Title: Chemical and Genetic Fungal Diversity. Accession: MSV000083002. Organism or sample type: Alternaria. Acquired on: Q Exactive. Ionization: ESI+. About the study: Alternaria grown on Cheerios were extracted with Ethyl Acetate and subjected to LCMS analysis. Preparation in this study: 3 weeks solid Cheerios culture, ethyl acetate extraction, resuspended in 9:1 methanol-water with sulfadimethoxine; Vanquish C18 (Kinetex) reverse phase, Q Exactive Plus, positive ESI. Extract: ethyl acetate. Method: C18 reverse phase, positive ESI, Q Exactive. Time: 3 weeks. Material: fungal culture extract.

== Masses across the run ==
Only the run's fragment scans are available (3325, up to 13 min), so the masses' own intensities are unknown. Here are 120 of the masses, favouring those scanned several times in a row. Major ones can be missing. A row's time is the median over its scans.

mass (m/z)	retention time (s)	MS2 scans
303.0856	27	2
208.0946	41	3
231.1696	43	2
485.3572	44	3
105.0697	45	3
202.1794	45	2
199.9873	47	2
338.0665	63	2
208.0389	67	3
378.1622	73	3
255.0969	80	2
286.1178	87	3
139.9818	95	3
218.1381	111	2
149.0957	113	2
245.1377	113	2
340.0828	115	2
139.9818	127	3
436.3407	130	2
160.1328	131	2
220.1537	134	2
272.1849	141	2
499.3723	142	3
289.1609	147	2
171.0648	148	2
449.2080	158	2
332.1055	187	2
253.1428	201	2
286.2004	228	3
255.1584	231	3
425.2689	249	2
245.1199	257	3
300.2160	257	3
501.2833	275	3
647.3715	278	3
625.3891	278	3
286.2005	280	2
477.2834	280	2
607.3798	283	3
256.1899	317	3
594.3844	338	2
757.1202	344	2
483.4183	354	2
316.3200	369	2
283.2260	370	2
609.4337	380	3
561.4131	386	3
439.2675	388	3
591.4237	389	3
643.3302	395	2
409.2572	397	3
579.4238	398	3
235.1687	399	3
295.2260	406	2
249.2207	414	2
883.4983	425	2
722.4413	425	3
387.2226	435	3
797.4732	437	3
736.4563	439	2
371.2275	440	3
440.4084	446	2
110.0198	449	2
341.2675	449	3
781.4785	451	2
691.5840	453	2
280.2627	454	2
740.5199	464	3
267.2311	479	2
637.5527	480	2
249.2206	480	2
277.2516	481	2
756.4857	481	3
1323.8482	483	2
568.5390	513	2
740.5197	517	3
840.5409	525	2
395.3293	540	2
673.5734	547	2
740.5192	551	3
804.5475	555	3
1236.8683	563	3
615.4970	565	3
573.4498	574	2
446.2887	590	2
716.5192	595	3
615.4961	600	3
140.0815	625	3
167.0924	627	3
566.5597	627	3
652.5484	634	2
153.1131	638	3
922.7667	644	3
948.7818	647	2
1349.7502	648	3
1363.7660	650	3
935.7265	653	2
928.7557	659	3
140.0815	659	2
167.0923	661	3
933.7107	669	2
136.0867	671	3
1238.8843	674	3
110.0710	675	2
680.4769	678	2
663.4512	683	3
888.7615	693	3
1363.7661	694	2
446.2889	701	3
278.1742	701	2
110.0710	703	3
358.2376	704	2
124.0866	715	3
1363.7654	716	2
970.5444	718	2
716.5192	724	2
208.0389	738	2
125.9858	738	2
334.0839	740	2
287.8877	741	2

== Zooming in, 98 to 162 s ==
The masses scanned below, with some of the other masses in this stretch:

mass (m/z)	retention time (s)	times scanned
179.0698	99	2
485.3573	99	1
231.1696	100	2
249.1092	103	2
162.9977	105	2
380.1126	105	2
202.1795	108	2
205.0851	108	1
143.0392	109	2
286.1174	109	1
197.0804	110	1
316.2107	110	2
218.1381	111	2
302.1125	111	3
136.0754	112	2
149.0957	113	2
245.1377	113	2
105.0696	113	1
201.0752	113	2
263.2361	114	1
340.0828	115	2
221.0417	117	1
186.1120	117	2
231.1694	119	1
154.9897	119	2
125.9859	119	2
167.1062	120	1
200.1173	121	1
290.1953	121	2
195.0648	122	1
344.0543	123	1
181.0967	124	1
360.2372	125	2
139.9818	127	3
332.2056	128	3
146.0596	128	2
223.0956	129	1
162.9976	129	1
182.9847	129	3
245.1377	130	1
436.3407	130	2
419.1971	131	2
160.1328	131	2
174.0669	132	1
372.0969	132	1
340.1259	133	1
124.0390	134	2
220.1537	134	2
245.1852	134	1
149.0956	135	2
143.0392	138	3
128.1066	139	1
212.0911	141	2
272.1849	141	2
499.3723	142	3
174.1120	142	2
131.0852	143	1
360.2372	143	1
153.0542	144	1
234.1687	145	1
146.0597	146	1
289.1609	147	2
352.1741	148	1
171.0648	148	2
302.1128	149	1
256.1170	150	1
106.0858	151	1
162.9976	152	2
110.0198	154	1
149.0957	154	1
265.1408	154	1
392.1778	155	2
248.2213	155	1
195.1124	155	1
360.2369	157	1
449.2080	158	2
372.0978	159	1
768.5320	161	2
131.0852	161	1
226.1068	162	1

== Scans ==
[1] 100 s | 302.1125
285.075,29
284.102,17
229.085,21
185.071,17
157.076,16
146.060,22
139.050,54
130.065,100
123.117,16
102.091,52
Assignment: Ion C15H16N3O4+, likely [M+H]+ of C15H15N3O4; structure open. Confidence 0.95.
Annotated peaks: 130.065 C9H8N+; 139.050 C6H7N2O2+; 146.060 C9H8NO+; 157.076 C10H9N2+; 185.071 C11H9N2O+; 229.085 C14H13O3+ loss of CH3N3O; 284.102 C15H14N3O3+ loss of H2O

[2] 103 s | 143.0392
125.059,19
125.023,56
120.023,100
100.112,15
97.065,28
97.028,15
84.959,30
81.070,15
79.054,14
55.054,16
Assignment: Low-mass fragments fit 97.065 C6H9O+, 81.070 C6H9+, 79.054 C6H7+.

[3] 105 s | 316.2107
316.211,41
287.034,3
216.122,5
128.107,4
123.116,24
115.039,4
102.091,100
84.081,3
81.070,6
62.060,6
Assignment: Ion C16H30NO5+, likely [M+H]+ of C16H29NO5; structure open. Confidence 0.90. Likely class: Fatty Acyls.
Annotated peaks: 62.060 C2H8NO+; 81.070 C6H9+; 102.091 C5H12NO+; 115.039 C5H7O3+; 123.116 C9H15+; 128.107 C7H14NO+; 216.122 C10H18NO4+; 316.211 C16H30NO5+ (precursor)
Possible structures for C16H29NO5 [M+H]+ (probability): COC(=O)CCC(=O)OCCN1C(C)(C)CC(O)CC1(C)C, p=11%; CC1(C)CC(OC(=O)CCCC(=O)O)CC(C)(C)N1CCO (in silico), p=3%; COC(=O)CCC(=O)OC1CC(C)(C)N(CCO)C(C)(C)C1 (in silico), p=3%; other, p=83%

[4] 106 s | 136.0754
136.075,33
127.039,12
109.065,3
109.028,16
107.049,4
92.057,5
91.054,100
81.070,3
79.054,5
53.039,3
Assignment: Composition C8H10NO+; not identified further. Confidence 1.00.
Annotated peaks: 79.054 C6H7+ loss of C2H3NO; 91.054 C7H7+ loss of CH3NO; 136.075 C8H10NO+ (precursor)

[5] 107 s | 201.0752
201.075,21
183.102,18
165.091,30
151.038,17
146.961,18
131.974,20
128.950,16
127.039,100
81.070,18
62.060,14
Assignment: Ion C9H13O5+, likely [M+H]+ of C9H12O5; structure open.

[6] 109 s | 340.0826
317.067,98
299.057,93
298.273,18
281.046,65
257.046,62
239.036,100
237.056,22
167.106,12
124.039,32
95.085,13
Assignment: Probably not a sample metabolite as such: iron adduct ion, FeC14H22NO5+. Confidence 0.70.

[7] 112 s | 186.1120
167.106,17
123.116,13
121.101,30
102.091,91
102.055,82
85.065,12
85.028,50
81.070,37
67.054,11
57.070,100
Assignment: Ion C9H16NO3+, likely [M+H]+ of C9H15NO3; structure open. Confidence 0.83.
Annotated peaks: 57.070 C4H9+; 67.054 C5H7+; 81.070 C6H9+; 85.028 C4H5O2+; 85.065 C5H9O+; 102.055 C4H8NO2+ loss of C5H8O; 102.091 C5H12NO+ loss of C4H4O2
Possible structures for C9H15NO3 [M+H]+ (probability): CC(=O)CC(=O)NC(=O)CC(C)C (in silico), p=7%; 2-methyl-N-(3-oxobutanoyl)butanamide, CCC(C)C(=O)NC(=O)CC(C)=O, p=6%; N-(3-oxobutanoyl)pentanamide, CCCCC(=O)NC(=O)CC(C)=O, p=4%; other, p=83%

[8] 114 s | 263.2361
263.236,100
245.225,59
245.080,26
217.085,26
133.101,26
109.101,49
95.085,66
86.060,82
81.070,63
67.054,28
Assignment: Neutral losses: H2O to 245.225. Low-mass fragments fit 133.101 C10H13+, 109.101 C8H13+, 95.085 C7H11+, 81.070 C6H9+, 67.054 C5H7+.

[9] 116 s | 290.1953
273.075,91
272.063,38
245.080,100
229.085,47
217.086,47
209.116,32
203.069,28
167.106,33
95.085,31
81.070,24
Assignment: Low-mass fragments fit 95.085 C7H11+, 81.070 C6H9+.

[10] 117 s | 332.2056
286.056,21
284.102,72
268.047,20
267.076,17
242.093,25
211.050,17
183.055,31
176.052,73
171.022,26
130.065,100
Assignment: Tentative composition C16H30NO6+. A better scan would help confirm this. Some main peaks are unassigned, so the spectrum may be mixed.

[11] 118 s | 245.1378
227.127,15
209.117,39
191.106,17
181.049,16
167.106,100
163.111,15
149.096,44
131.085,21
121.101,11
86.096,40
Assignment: Neutral losses: H2O to 227.127, 2 H2O to 209.117, 3 H2O to 191.106. Low-mass fragments fit 86.096 C5H12N+. Possible markers: 86.096 (leucine or isoleucine immonium).

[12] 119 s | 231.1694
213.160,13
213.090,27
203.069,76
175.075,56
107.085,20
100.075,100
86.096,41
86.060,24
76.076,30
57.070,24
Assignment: Ion C11H23N2O3+, likely [M+H]+ of C11H22N2O3; structure open. A better scan would help confirm this. Confidence 0.73.
Annotated peaks: 57.070 C4H9+; 76.076 C3H10NO+; 86.060 C4H8NO+; 86.096 C5H12N+; 100.075 C5H10NO+; 107.085 C8H11+; 213.160 C11H21N2O2+ loss of H2O

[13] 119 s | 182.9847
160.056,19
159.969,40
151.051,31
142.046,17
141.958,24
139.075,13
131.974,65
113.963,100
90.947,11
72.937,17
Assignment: Probably not a sample metabolite as such: iron adduct ion, FeC5H7N2O2+. A better scan would help confirm this. Confidence 0.92.

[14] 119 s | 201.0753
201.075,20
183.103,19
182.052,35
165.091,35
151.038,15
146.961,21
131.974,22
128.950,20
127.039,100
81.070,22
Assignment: Ion C9H13O5+, likely [M+H]+ of C9H12O5; structure open.

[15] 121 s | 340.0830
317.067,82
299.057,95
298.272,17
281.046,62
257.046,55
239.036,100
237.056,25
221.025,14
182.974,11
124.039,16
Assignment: Probably not a sample metabolite as such: iron adduct ion, FeC14H22NO5+. Confidence 0.70.

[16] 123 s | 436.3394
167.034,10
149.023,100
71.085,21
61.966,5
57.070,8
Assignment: Ion C26H46NO4+, likely [M+NH4]+ of C26H42O4; structure open. Confidence 0.93. Likely class: Benzene and substituted derivatives.
Annotated peaks: 57.070 C4H9+; 71.085 C5H11+; 149.023 C8H5O3+; 167.034 C8H7O4+
Possible structures for C26H42O4 [M+NH4]+ (probability): Dinonyl phthalate, CCCCCCCCCOC(=O)c1ccccc1C(=O)OCCCCCCCCC, p=11%; Octyl decyl phthalate, CCCCCCCCCCOC(=O)c1ccccc1C(=O)OCCCCCCCC, p=5%; 1-O-heptyl 2-O-undecyl benzene-1,2-dicarboxylate, CCCCCCCCCCCOC(=O)c1ccccc1C(=O)OCCCCCCC, p=4%; bis(2-ethylheptyl) benzene-1,2-dicarboxylate, CCCCCC(CC)COC(=O)c1ccccc1C(=O)OCC(CC)CCCCC, p=3%; other, p=77%

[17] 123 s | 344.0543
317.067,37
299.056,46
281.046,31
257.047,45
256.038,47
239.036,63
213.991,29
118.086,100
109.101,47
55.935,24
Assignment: Probably not a sample metabolite as such: iron adduct ion, FeC13H20O7+. Confidence 0.80.

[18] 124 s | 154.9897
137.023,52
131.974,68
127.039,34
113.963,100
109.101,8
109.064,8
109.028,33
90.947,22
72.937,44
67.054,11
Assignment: Probably not a sample metabolite as such: iron adduct ion, FeC4H7N2O+. Confidence 0.93.

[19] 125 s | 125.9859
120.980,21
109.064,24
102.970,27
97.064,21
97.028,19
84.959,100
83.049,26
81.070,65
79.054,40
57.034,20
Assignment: Unknown.

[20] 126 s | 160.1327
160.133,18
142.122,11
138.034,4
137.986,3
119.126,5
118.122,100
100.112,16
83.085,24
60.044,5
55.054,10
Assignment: Composition C8H18NO2+; not identified further. Confidence 1.00.
Annotated peaks: 55.054 C4H7+; 60.044 C2H6NO+; 83.085 C6H11+ loss of C2H7NO2; 100.112 C6H14N+ loss of C2H4O2; 118.122 C6H16NO+ loss of C2H2O; 142.122 C8H16NO+ loss of H2O; 160.133 C8H18NO2+ (precursor)

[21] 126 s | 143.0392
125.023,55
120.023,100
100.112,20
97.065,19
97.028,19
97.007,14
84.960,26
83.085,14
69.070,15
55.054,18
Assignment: Low-mass fragments fit 97.065 C6H9O+, 69.070 C5H9+.

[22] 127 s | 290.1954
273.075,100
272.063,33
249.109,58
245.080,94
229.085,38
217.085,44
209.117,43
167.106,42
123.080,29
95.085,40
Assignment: Tentative composition C14H28NO5+. Another ion of the same compound would help confirm this. Some main peaks are unassigned, so the spectrum may be mixed.

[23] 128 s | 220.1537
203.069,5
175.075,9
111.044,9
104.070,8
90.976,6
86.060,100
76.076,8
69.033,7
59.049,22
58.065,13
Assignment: Composition C10H22NO4+; not identified further. Confidence 1.00.
Annotated peaks: 58.065 C3H8N+; 59.049 C3H7O+; 69.033 C4H5O+; 76.076 C3H10NO+; 86.060 C4H8NO+; 104.070 C4H10NO2+; 111.044 C6H7O2+

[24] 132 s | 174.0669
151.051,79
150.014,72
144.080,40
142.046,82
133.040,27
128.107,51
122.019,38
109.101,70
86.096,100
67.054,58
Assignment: Low-mass fragments fit 109.101 C8H13+, 86.096 C5H12N+, 67.054 C5H7+. Possible markers: 86.096 (leucine or isoleucine immonium).

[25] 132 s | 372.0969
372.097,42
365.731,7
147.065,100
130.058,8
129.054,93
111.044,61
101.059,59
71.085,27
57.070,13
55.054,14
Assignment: Low-mass fragments fit 147.065 C6H11O4+, 129.054 C6H9O3+, 111.044 C6H7O2+, 101.059 C5H9O2+, 71.085 C5H11+, 57.070 C4H9+, 55.054 C4H7+.

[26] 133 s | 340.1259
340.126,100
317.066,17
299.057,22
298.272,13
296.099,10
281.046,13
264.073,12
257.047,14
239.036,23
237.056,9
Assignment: No annotation.

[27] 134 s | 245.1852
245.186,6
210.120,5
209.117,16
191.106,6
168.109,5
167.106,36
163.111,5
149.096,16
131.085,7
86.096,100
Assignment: Ion C12H25N2O3+, likely [M+H]+ of C12H24N2O3; structure open. Confidence 0.99. Likely class: Carboxylic acids and derivatives.
Annotated peaks: 86.096 C5H12N+; 131.085 C10H11+; 149.096 C10H13O+; 163.111 C11H15O+; 167.106 C10H15O2+; 245.186 C12H25N2O3+ (precursor)
Possible structures for C12H24N2O3 [M+H]+ (probability): H-Leu-Ile-OH, CCC(C)C(NC(=O)C(N)CC(C)C)C(=O)O, p=7%; Leucylleucine, CC(C)CC(N)C(=O)NC(CC(C)C)C(=O)O, p=5%; Isoleucylisoleucine, CCC(C)C(N)C(=O)NC(C(=O)O)C(C)CC, p=5%; other, p=83%

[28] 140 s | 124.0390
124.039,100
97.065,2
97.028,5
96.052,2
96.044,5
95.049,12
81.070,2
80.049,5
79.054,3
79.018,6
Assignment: Composition C6H6NO2+; not identified further.

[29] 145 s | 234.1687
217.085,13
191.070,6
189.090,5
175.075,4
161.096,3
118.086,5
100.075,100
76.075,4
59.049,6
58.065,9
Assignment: Tentative composition C11H24NO4+. Confidence 0.51.
Annotated peaks: 58.065 C3H8N+; 59.049 C3H7O+; 76.075 C3H10NO+; 100.075 C5H10NO+; 118.086 C5H12NO2+

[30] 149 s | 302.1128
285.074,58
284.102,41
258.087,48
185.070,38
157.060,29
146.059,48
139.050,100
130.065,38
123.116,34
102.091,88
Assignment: Ion C15H16N3O4+, likely [M+H]+ of C15H15N3O4; structure open. Confidence 0.92.
Annotated peaks: 130.065 C9H8N+; 139.050 C6H7N2O2+; 146.059 C9H8NO+; 157.060 C6H9N2O3+; 185.070 C11H9N2O+; 258.087 C13H12N3O3+ loss of C2H4O; 284.102 C15H14N3O3+ loss of H2O

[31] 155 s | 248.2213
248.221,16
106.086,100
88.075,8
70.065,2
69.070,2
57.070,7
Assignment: Composition C13H30NO3+; not identified further. Confidence 0.99. Likely class: Organonitrogen compounds.
Annotated peaks: 57.070 C4H9+; 88.075 C4H10NO+; 106.086 C4H12NO2+; 248.221 C13H30NO3+ (precursor)

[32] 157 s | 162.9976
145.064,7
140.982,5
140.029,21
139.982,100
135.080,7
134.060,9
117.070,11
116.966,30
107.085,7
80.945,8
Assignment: Likely inorganic or metal-containing ion. A better scan would help confirm this. Confidence 0.78.

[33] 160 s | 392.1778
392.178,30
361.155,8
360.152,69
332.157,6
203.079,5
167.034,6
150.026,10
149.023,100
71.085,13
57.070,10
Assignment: Tentative composition C17H27N3NaO6+. Another ion of the same compound would help confirm this. Confidence 0.86.
Annotated peaks: 57.070 C4H9+; 71.085 C5H11+; 149.023 C8H5O3+; 167.034 C8H7O4+; 203.079 C9H12N2NaO2+; 332.157 C15H23N3NaO4+ loss of C2H4O2; 360.152 C16H23N3NaO5+ loss of CH4O; 392.178 C17H27N3NaO6+ (precursor)

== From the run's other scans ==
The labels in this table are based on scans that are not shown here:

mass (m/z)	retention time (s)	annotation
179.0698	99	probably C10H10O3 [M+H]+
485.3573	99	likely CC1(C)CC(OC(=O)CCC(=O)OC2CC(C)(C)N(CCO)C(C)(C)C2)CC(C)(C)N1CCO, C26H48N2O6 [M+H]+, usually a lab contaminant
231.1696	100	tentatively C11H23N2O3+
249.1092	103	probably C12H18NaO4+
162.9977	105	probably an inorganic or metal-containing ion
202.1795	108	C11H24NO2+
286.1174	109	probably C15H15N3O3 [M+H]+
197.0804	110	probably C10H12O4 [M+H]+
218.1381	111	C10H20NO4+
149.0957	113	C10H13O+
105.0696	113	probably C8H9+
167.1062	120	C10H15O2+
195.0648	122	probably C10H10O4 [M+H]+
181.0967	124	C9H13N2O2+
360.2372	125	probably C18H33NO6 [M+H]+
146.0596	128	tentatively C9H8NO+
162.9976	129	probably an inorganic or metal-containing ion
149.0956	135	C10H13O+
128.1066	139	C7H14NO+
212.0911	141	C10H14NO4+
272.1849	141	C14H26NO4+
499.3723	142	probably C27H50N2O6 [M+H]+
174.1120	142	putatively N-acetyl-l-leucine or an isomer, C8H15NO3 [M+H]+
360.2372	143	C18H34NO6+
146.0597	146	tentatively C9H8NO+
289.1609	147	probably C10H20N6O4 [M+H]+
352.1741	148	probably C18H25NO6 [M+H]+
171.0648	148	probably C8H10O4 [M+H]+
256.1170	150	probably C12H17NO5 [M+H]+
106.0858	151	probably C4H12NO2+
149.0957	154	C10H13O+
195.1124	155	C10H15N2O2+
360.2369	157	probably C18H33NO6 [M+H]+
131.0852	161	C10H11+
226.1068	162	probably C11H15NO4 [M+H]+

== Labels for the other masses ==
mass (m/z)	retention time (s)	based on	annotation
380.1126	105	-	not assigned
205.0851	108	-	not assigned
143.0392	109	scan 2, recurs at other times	not assigned (perhaps background, or a peak's tail)
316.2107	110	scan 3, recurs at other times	probably C16H29NO5 [M+H]+ (perhaps background, or a peak's tail)
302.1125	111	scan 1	probably C15H15N3O4 [M+H]+
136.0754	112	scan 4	C8H10NO+
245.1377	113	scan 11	not assigned
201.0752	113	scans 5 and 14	probably C9H12O5 [M+H]+
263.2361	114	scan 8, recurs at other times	not assigned (perhaps background, or a peak's tail)
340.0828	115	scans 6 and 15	probably an iron adduct ion
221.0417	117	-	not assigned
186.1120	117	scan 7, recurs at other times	probably C9H15NO3 [M+H]+ (perhaps background, or a peak's tail)
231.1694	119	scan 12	probably C11H22N2O3 [M+H]+
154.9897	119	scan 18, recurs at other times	probably an iron adduct ion (perhaps background, or a peak's tail)
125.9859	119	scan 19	not assigned
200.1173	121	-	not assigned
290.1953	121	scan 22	tentatively C14H28NO5+ (the spectrum may be mixed)
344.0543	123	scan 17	probably an iron adduct ion
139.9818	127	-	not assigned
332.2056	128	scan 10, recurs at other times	tentatively C16H30NO6+ (the spectrum may be mixed) (perhaps background, or a peak's tail)
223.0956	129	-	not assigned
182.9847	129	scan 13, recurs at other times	probably an iron adduct ion (perhaps background, or a peak's tail)
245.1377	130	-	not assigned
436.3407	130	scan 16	probably C26H42O4 [M+NH4]+
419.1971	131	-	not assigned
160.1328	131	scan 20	C8H18NO2+
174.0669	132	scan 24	not assigned
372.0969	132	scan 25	not assigned
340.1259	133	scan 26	not assigned
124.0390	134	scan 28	probably C6H6NO2+
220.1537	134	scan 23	C10H22NO4+
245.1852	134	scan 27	probably C12H24N2O3 [M+H]+
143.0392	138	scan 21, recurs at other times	not assigned (perhaps background, or a peak's tail)
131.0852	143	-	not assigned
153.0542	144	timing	probably [M+H-H2O]+ of the molecule that gives 171.0648 (C8H10O4)
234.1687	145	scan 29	tentatively C11H24NO4+
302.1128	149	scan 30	probably C15H15N3O4 [M+H]+
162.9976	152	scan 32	probably an inorganic or metal-containing ion
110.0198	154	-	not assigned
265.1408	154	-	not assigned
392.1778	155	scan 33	tentatively C17H27N3NaO6+
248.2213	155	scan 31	C13H30NO3+
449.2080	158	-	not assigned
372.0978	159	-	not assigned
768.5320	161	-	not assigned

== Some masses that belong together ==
- At 148 s, 2 masses probably come from one molecule, C8H10O4: 171.0648 [M+H]+ and 153.0542 [M+H-H2O]+.